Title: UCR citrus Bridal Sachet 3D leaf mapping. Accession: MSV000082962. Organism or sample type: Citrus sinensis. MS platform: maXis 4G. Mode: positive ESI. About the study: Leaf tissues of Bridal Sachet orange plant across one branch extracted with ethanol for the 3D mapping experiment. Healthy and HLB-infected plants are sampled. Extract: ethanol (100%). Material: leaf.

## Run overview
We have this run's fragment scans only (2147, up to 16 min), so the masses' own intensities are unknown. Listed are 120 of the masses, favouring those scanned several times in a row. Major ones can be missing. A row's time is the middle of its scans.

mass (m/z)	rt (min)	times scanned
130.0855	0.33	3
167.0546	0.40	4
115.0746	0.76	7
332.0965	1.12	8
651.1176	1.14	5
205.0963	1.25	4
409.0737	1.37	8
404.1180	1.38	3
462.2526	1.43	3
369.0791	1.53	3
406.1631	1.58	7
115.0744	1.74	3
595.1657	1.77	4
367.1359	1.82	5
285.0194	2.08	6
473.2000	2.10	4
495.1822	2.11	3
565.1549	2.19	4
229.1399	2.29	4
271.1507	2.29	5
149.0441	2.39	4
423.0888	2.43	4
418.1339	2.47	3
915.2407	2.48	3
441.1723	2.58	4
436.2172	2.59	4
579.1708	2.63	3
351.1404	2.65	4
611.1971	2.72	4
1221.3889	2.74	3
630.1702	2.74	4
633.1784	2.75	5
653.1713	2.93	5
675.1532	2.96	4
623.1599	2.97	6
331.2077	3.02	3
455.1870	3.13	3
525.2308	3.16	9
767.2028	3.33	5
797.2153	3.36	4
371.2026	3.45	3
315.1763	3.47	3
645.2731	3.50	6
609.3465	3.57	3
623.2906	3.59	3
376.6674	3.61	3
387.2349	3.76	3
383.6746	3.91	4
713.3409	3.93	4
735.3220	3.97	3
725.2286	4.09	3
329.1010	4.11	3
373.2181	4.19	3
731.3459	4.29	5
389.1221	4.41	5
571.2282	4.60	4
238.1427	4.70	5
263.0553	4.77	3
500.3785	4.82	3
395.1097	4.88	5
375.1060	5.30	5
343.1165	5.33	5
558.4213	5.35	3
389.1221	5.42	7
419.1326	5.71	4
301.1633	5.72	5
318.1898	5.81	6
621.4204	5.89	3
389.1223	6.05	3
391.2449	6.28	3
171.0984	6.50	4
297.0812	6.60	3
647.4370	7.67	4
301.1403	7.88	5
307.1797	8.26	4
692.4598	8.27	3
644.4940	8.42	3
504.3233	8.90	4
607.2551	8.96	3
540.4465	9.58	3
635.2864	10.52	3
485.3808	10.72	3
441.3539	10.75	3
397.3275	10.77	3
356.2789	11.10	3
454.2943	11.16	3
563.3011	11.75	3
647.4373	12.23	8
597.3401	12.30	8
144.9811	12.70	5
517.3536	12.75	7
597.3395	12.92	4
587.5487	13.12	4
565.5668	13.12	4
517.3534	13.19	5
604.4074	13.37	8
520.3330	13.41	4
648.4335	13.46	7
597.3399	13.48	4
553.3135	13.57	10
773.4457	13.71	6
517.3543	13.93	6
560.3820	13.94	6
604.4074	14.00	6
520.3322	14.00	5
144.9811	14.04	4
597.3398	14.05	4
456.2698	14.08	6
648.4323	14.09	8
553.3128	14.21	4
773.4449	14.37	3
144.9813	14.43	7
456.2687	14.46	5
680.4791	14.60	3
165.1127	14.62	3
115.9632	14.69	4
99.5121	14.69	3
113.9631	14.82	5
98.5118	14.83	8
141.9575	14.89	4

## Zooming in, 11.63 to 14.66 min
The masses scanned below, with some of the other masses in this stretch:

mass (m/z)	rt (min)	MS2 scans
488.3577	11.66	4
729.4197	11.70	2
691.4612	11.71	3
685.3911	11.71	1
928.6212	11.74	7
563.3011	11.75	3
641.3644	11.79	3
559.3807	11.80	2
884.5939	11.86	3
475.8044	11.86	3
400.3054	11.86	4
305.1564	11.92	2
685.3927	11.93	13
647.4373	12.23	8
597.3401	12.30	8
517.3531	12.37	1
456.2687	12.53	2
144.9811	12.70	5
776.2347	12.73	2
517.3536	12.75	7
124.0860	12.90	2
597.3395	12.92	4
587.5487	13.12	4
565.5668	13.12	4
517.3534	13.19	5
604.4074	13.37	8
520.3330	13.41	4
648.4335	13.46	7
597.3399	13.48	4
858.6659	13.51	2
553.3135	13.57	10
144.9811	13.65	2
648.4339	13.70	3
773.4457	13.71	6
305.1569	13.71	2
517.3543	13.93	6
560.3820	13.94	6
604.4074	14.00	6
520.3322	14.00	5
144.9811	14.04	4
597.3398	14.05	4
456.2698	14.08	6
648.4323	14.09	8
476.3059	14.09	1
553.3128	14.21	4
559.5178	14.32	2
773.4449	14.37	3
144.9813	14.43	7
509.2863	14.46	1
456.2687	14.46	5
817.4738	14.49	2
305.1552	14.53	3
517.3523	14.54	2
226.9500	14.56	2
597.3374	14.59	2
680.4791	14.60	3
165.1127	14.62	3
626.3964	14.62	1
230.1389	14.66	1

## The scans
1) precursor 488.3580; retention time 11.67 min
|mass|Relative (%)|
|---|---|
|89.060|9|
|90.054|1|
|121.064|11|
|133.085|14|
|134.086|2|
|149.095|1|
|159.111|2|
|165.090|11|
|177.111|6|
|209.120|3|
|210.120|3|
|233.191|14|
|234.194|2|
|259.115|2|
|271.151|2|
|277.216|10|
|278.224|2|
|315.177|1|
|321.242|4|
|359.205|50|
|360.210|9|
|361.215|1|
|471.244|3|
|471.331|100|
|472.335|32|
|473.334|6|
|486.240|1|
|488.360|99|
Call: Likely CC(C)(C)CC(C)(C)c1ccc(OCCOCCOCCOCCOCCOCCO)cc1 (C26H46O7, [M+NH4]+). Estimated probability 0.76. Likely class: Benzene and substituted derivatives.
Annotated peaks:
  121.064: C8H9O+
  165.090: C10H13O2+
  233.191: C16H25O+ (piece *CCOc1ccc(C(C)(C)CC(C)(C)C)cc1)
  359.205: C18H31O7+ (piece *c1ccc(OCCOCCOCCOCCOCCOCCO)cc1)
  471.331: C26H47O7+ (loss of NH3)
  488.360: C26H50NO7+ (precursor)
Ranked candidates for C26H46O7 [M+NH4]+:
  76% CC(C)(C)CC(C)(C)c1ccc(OCCOCCOCCOCCOCCOCCO)cc1
  24% not listed

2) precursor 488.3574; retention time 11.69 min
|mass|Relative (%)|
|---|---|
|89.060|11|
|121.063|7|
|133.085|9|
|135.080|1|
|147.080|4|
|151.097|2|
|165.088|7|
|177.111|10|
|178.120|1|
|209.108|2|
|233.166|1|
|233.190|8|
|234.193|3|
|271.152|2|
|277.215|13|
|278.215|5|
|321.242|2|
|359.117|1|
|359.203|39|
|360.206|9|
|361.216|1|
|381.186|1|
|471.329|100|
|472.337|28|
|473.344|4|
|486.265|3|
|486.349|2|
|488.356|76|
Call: Likely CC(C)(C)CC(C)(C)c1ccc(OCCOCCOCCOCCOCCOCCO)cc1 (C26H46O7, [M+NH4]+). Estimated probability 0.76. Likely class: Benzene and substituted derivatives.
Annotated peaks:
  121.063: C8H9O+
  233.190: C16H25O+ (piece *CCOc1ccc(C(C)(C)CC(C)(C)C)cc1)
  359.203: C18H31O7+ (piece *c1ccc(OCCOCCOCCOCCOCCOCCO)cc1)
  471.329: C26H47O7+ (loss of NH3)
Ranked candidates for C26H46O7 [M+NH4]+:
  76% CC(C)(C)CC(C)(C)c1ccc(OCCOCCOCCOCCOCCOCCO)cc1
  24% not listed

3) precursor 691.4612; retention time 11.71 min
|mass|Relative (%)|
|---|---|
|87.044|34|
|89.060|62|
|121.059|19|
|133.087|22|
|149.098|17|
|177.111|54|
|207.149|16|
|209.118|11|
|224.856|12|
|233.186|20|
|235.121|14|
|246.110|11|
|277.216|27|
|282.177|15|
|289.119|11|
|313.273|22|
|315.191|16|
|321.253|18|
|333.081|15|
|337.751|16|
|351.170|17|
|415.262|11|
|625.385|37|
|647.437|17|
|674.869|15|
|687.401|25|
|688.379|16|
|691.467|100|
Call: Best ion formula, uncertain: C36H67O12+.

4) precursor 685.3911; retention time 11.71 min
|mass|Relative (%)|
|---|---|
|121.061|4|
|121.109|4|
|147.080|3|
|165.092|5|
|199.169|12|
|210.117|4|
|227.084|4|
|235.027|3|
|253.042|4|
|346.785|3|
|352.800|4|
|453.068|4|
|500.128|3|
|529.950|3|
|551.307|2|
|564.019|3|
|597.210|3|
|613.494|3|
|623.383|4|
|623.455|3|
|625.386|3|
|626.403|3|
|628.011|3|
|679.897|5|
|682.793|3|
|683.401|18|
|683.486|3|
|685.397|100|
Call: Best ion formula, uncertain: C34H62KO11+. Another ion of the same compound would help confirm this.

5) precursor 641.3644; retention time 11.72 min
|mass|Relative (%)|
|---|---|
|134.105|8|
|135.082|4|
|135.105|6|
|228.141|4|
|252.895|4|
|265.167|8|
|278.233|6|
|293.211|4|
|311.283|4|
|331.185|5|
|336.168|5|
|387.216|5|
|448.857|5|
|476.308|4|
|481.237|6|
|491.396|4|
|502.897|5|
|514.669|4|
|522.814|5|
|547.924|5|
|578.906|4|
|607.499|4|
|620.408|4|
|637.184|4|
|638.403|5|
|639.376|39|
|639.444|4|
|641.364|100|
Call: Composition C32H58KO10+; not identified further. Another ion of the same compound would help confirm this.

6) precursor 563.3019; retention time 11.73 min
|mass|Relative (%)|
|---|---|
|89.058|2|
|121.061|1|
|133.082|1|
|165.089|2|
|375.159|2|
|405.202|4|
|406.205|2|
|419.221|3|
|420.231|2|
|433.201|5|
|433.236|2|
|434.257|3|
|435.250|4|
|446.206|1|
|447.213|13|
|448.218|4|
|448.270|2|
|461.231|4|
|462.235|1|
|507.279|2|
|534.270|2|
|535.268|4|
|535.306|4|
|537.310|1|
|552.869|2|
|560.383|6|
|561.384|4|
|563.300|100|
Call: Losses from the precursor: CO to 535.306, C2H4 to 535.268, C5H7NO3 to 434.257. By mass alone: 89.058 C4H9O2+. Often a marker: 89.058 (polyethylene glycol unit); isomers are possible.

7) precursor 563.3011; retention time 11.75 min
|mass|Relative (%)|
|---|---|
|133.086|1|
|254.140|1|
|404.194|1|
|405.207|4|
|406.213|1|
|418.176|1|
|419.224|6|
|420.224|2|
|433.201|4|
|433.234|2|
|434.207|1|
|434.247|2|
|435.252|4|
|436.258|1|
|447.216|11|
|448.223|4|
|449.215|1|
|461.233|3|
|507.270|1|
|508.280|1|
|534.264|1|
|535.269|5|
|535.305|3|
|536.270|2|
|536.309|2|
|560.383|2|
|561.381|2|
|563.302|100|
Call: Losses from the precursor: CO to 535.305, C2H4 to 535.269. Ranked ion formulas (unconfirmed): C34H43O7+ 0.11.

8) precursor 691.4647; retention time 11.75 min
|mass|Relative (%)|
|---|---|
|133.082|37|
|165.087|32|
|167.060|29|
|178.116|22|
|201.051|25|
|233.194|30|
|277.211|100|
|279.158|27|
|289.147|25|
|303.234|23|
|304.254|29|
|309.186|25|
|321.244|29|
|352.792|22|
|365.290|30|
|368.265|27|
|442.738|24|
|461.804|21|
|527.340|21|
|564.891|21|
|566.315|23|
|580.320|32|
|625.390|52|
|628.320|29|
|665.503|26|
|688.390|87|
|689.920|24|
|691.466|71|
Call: Best ion formula, uncertain: C36H67O12+. A better scan would help confirm this. Some main peaks are unassigned, so the spectrum may be mixed.

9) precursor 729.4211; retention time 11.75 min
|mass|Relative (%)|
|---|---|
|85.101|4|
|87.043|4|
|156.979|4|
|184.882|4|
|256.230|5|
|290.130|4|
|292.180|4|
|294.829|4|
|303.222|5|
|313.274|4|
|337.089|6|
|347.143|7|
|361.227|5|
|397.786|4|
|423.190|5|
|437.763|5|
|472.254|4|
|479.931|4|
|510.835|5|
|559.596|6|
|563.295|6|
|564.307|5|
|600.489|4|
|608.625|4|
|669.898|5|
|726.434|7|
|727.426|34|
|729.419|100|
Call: Best ion formula, uncertain: C36H66KO12+. Another ion of the same compound would help confirm this.

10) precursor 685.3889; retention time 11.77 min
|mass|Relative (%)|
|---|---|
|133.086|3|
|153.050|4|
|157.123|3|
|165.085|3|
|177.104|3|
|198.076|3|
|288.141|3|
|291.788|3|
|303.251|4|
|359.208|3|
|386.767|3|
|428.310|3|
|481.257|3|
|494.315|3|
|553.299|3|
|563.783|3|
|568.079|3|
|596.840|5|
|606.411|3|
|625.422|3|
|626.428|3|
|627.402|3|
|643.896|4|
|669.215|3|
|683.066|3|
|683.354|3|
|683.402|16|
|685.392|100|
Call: Best ion formula, uncertain: C37H58NaO10+. A better scan would help confirm this.

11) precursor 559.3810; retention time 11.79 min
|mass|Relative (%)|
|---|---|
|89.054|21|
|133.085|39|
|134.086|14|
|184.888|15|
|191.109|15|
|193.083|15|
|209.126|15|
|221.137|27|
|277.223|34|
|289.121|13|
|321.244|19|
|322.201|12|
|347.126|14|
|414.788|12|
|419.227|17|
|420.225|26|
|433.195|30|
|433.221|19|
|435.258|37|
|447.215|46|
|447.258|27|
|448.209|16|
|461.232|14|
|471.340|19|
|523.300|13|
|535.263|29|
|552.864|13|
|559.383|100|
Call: Best ion formula, uncertain: C30H55O9+. A better scan would help confirm this. Some main peaks are unassigned, so the spectrum may be mixed.

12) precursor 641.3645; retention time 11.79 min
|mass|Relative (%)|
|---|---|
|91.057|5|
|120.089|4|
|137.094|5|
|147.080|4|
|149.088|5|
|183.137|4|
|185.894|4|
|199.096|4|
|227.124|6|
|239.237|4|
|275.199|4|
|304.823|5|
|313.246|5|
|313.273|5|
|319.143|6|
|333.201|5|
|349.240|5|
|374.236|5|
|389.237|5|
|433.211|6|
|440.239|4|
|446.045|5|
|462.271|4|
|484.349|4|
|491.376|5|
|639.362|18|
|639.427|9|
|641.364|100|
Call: Composition C32H58KO10+; not identified further. Another ion of the same compound would help confirm this.

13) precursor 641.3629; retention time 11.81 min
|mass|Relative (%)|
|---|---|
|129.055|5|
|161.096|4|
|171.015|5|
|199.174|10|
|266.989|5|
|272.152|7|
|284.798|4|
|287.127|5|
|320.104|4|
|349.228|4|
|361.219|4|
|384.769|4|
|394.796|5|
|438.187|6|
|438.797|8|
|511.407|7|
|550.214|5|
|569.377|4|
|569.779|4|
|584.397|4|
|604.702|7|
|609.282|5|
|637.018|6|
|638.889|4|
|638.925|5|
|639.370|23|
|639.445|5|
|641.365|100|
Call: Best ion formula, uncertain: C32H58KO10+. Another ion of the same compound would help confirm this.

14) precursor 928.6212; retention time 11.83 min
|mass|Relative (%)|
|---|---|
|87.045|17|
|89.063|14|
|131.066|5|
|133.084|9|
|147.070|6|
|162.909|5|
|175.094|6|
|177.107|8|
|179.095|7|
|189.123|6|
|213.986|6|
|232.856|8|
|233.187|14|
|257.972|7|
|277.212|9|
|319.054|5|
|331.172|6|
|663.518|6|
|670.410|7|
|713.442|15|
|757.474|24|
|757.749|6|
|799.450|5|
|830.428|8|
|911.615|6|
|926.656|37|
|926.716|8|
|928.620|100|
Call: By mass alone: 87.045 C4H7O2+.

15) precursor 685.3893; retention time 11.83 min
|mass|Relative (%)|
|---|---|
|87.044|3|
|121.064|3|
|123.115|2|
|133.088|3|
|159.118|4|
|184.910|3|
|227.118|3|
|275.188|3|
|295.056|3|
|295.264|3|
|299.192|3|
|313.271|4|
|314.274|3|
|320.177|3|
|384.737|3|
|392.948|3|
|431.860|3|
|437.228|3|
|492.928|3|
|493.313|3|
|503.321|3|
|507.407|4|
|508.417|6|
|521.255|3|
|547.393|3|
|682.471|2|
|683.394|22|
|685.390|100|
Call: Best ion formula, uncertain: C37H58NaO10+. A better scan would help confirm this.

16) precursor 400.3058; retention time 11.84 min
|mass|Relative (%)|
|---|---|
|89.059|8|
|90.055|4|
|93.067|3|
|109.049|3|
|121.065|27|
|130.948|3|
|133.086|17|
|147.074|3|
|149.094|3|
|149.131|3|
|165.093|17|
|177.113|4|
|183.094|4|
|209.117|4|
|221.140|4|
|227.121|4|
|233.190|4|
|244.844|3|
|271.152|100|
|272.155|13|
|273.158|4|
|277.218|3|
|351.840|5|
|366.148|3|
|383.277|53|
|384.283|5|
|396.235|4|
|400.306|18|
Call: [M+NH4]+ of C22H38O5; best candidate, uncertain: Triton X-45(n=4), CC(C)(C)CC(C)(C)c1ccc(OCCOCCOCCOCCO)cc1. Estimated probability 0.67. Likely class: Benzene and substituted derivatives.
Annotated peaks:
  121.065: C8H9O+
  209.117: C12H17O3+
  271.152: C14H23O5+
  383.277: C22H39O5+ (loss of NH3)
  400.306: C22H42NO5+ (precursor)
Ranked candidates for C22H38O5 [M+NH4]+:
  67% Triton X-45(n=4), CC(C)(C)CC(C)(C)c1ccc(OCCOCCOCCOCCO)cc1
  3% CCCCCC(C)(C)c1ccc(OCCOCCOCCOCCO)cc1
  30% not listed

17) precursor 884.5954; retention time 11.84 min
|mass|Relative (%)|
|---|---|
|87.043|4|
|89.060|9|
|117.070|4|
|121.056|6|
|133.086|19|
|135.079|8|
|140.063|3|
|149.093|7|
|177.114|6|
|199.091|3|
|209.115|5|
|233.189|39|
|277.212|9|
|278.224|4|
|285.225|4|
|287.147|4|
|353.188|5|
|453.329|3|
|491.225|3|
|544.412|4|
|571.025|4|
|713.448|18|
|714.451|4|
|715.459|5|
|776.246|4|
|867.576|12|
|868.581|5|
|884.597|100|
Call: By mass alone: 117.070 C9H9+, 89.060 C4H9O2+, 87.043 C4H7O2+. Often a marker: 89.060 (polyethylene glycol unit); isomers are possible.

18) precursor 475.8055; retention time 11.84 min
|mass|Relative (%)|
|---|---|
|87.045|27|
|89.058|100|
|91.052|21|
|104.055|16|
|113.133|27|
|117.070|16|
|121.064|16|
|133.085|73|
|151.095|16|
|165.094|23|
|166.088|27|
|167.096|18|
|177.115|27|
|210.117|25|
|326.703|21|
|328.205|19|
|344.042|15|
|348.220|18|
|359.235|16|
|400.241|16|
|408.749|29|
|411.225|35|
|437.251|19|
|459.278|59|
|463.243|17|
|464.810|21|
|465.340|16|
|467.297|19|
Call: By mass alone: 117.070 C9H9+, 113.133 C8H17+, 89.058 C4H9O2+, 87.045 C4H7O2+. Often a marker: 89.058 (polyethylene glycol unit); isomers are possible.

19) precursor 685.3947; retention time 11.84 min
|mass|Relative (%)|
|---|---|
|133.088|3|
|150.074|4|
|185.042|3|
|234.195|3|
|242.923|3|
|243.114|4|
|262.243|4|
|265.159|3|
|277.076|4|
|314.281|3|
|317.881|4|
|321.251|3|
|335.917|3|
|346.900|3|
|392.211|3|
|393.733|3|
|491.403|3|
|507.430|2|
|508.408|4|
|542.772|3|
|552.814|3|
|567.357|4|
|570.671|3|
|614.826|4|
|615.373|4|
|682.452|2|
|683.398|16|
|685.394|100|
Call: Best ion formula, uncertain: C37H58NaO10+. A better scan would help confirm this.

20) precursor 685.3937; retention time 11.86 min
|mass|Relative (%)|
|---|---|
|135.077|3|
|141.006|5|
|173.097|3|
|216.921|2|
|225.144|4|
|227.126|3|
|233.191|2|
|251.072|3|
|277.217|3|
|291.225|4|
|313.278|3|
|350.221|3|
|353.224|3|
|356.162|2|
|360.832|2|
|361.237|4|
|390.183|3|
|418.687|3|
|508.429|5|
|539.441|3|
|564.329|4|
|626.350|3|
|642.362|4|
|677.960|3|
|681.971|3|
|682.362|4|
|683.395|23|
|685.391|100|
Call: Best ion formula, uncertain: C37H58NaO10+. A better scan would help confirm this.

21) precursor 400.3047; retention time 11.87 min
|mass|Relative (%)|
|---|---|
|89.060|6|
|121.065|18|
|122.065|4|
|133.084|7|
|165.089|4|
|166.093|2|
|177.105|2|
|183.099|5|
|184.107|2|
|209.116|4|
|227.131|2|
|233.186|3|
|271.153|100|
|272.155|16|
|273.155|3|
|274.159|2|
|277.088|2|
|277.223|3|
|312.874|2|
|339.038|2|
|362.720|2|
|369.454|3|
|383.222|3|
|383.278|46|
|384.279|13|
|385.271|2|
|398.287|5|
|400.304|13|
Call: [M+NH4]+ of C22H38O5; best candidate, uncertain: Triton X-45(n=4), CC(C)(C)CC(C)(C)c1ccc(OCCOCCOCCOCCO)cc1. Estimated probability 0.66. Likely class: Benzene and substituted derivatives.
Annotated peaks:
  121.065: C8H9O+
  165.089: C10H13O2+
  209.116: C12H17O3+
  271.153: C14H23O5+
  383.278: C22H39O5+ (loss of NH3)
  400.304: C22H42NO5+ (precursor)
Ranked candidates for C22H38O5 [M+NH4]+:
  66% Triton X-45(n=4), CC(C)(C)CC(C)(C)c1ccc(OCCOCCOCCOCCO)cc1
  3% CCCCCC(C)(C)c1ccc(OCCOCCOCCOCCO)cc1
  31% not listed

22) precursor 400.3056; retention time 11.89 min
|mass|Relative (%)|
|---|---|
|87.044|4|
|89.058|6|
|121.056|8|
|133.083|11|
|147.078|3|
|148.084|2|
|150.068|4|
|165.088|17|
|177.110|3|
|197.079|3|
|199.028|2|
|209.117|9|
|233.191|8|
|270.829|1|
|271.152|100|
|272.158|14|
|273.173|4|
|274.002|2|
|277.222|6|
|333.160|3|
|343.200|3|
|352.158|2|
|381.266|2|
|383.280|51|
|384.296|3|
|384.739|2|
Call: [M+NH4]+ of C22H38O5; best candidate, uncertain: Triton X-45(n=4), CC(C)(C)CC(C)(C)c1ccc(OCCOCCOCCOCCO)cc1. Estimated probability 0.58. Likely class: Benzene and substituted derivatives.
Annotated peaks:
  209.117: C12H17O3+
  271.152: C14H23O5+
  383.280: C22H39O5+ (loss of NH3)
Ranked candidates for C22H38O5 [M+NH4]+:
  58% Triton X-45(n=4), CC(C)(C)CC(C)(C)c1ccc(OCCOCCOCCOCCO)cc1
  3% CCCCCC(C)(C)c1ccc(OCCOCCOCCOCCO)cc1
  39% not listed

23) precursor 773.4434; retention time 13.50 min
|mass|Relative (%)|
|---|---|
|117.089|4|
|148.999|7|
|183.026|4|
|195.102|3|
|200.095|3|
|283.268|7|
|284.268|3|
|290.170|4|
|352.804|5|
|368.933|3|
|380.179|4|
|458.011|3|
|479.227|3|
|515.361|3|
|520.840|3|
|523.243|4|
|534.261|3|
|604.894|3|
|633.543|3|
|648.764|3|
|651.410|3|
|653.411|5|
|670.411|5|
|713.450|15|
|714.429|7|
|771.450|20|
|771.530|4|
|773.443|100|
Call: Best ion formula, uncertain: C38H70KO13+. Another ion of the same compound would help confirm this.

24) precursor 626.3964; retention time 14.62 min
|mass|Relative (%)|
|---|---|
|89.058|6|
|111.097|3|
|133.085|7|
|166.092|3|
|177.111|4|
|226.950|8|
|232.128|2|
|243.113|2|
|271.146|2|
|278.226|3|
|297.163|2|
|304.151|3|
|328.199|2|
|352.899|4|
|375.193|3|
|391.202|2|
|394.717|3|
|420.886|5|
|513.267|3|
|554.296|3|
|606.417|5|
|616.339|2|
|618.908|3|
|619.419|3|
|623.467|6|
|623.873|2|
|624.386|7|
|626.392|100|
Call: Best ion formula, uncertain: C26H60NO15+. Another ion of the same compound would help confirm this.

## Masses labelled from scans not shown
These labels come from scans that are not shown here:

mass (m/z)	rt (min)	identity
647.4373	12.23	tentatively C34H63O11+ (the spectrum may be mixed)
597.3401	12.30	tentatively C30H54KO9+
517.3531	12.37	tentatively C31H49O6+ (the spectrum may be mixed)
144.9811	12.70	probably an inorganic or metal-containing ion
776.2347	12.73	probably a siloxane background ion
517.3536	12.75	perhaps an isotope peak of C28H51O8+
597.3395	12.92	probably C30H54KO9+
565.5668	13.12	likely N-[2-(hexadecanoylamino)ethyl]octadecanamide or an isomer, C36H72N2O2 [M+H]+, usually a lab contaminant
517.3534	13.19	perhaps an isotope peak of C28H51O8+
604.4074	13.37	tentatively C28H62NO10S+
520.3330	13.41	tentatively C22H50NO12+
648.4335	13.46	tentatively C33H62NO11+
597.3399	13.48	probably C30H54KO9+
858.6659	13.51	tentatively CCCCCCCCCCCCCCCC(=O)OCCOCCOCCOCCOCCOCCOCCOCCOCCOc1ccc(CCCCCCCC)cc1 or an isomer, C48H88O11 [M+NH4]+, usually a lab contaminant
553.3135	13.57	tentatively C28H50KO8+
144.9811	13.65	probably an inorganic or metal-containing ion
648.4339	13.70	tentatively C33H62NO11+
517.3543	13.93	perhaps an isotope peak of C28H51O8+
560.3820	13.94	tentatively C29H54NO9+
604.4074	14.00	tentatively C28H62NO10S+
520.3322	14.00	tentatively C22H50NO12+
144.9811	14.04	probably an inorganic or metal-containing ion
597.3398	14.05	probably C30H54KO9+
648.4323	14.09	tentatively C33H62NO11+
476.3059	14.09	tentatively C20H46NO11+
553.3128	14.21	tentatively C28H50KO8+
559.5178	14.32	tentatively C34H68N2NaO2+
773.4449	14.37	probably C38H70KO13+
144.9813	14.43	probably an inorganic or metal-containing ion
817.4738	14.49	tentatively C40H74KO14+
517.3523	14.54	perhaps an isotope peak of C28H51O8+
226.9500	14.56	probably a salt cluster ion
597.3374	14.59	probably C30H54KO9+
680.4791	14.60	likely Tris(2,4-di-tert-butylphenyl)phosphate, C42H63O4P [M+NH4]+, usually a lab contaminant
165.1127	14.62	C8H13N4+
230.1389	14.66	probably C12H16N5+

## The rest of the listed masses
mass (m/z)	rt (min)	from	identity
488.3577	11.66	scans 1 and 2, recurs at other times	likely CC(C)(C)CC(C)(C)c1ccc(OCCOCCOCCOCCOCCOCCO)cc1, C26H46O7 [M+NH4]+, usually a lab contaminant (perhaps background, or a peak's tail)
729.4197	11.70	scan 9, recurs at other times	tentatively C36H66KO12+ (perhaps background, or a peak's tail)
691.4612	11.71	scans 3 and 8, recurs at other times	tentatively C36H67O12+ (perhaps background, or a peak's tail)
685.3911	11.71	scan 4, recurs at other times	tentatively C34H62KO11+ (perhaps background, or a peak's tail)
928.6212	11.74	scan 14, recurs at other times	no label (perhaps background, or a peak's tail)
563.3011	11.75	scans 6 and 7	no label
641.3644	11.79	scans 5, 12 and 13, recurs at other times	probably C32H58KO10+ (perhaps background, or a peak's tail)
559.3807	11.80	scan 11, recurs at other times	tentatively C30H55O9+ (the spectrum may be mixed) (perhaps background, or a peak's tail)
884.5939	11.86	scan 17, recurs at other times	no label (perhaps background, or a peak's tail)
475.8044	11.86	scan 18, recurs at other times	no label (perhaps background, or a peak's tail)
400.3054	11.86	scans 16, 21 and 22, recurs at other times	tentatively Triton X-45(n=4), C22H38O5 [M+NH4]+, usually a lab contaminant (perhaps background, or a peak's tail)
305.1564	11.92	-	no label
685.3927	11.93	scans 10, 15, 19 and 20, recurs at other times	tentatively C37H58NaO10+ (perhaps background, or a peak's tail)
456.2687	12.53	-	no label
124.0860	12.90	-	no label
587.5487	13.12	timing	probably [M+Na]+ of the molecule that gives 565.5668 (likely N-[2-(hexadecanoylamino)ethyl]octadecanamide or an isomer), usually a lab contaminant
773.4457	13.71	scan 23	tentatively C38H70KO13+
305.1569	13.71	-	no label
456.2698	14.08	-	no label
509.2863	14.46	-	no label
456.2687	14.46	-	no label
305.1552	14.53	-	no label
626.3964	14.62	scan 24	tentatively C26H60NO15+

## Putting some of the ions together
- At 13.12 min, 2 masses probably come from one molecule, likely N-[2-(hexadecanoylamino)ethyl]octadecanamide or an isomer (C36H72N2O2), usually a lab contaminant: 565.5668 [M+H]+ and 587.5487 [M+Na]+.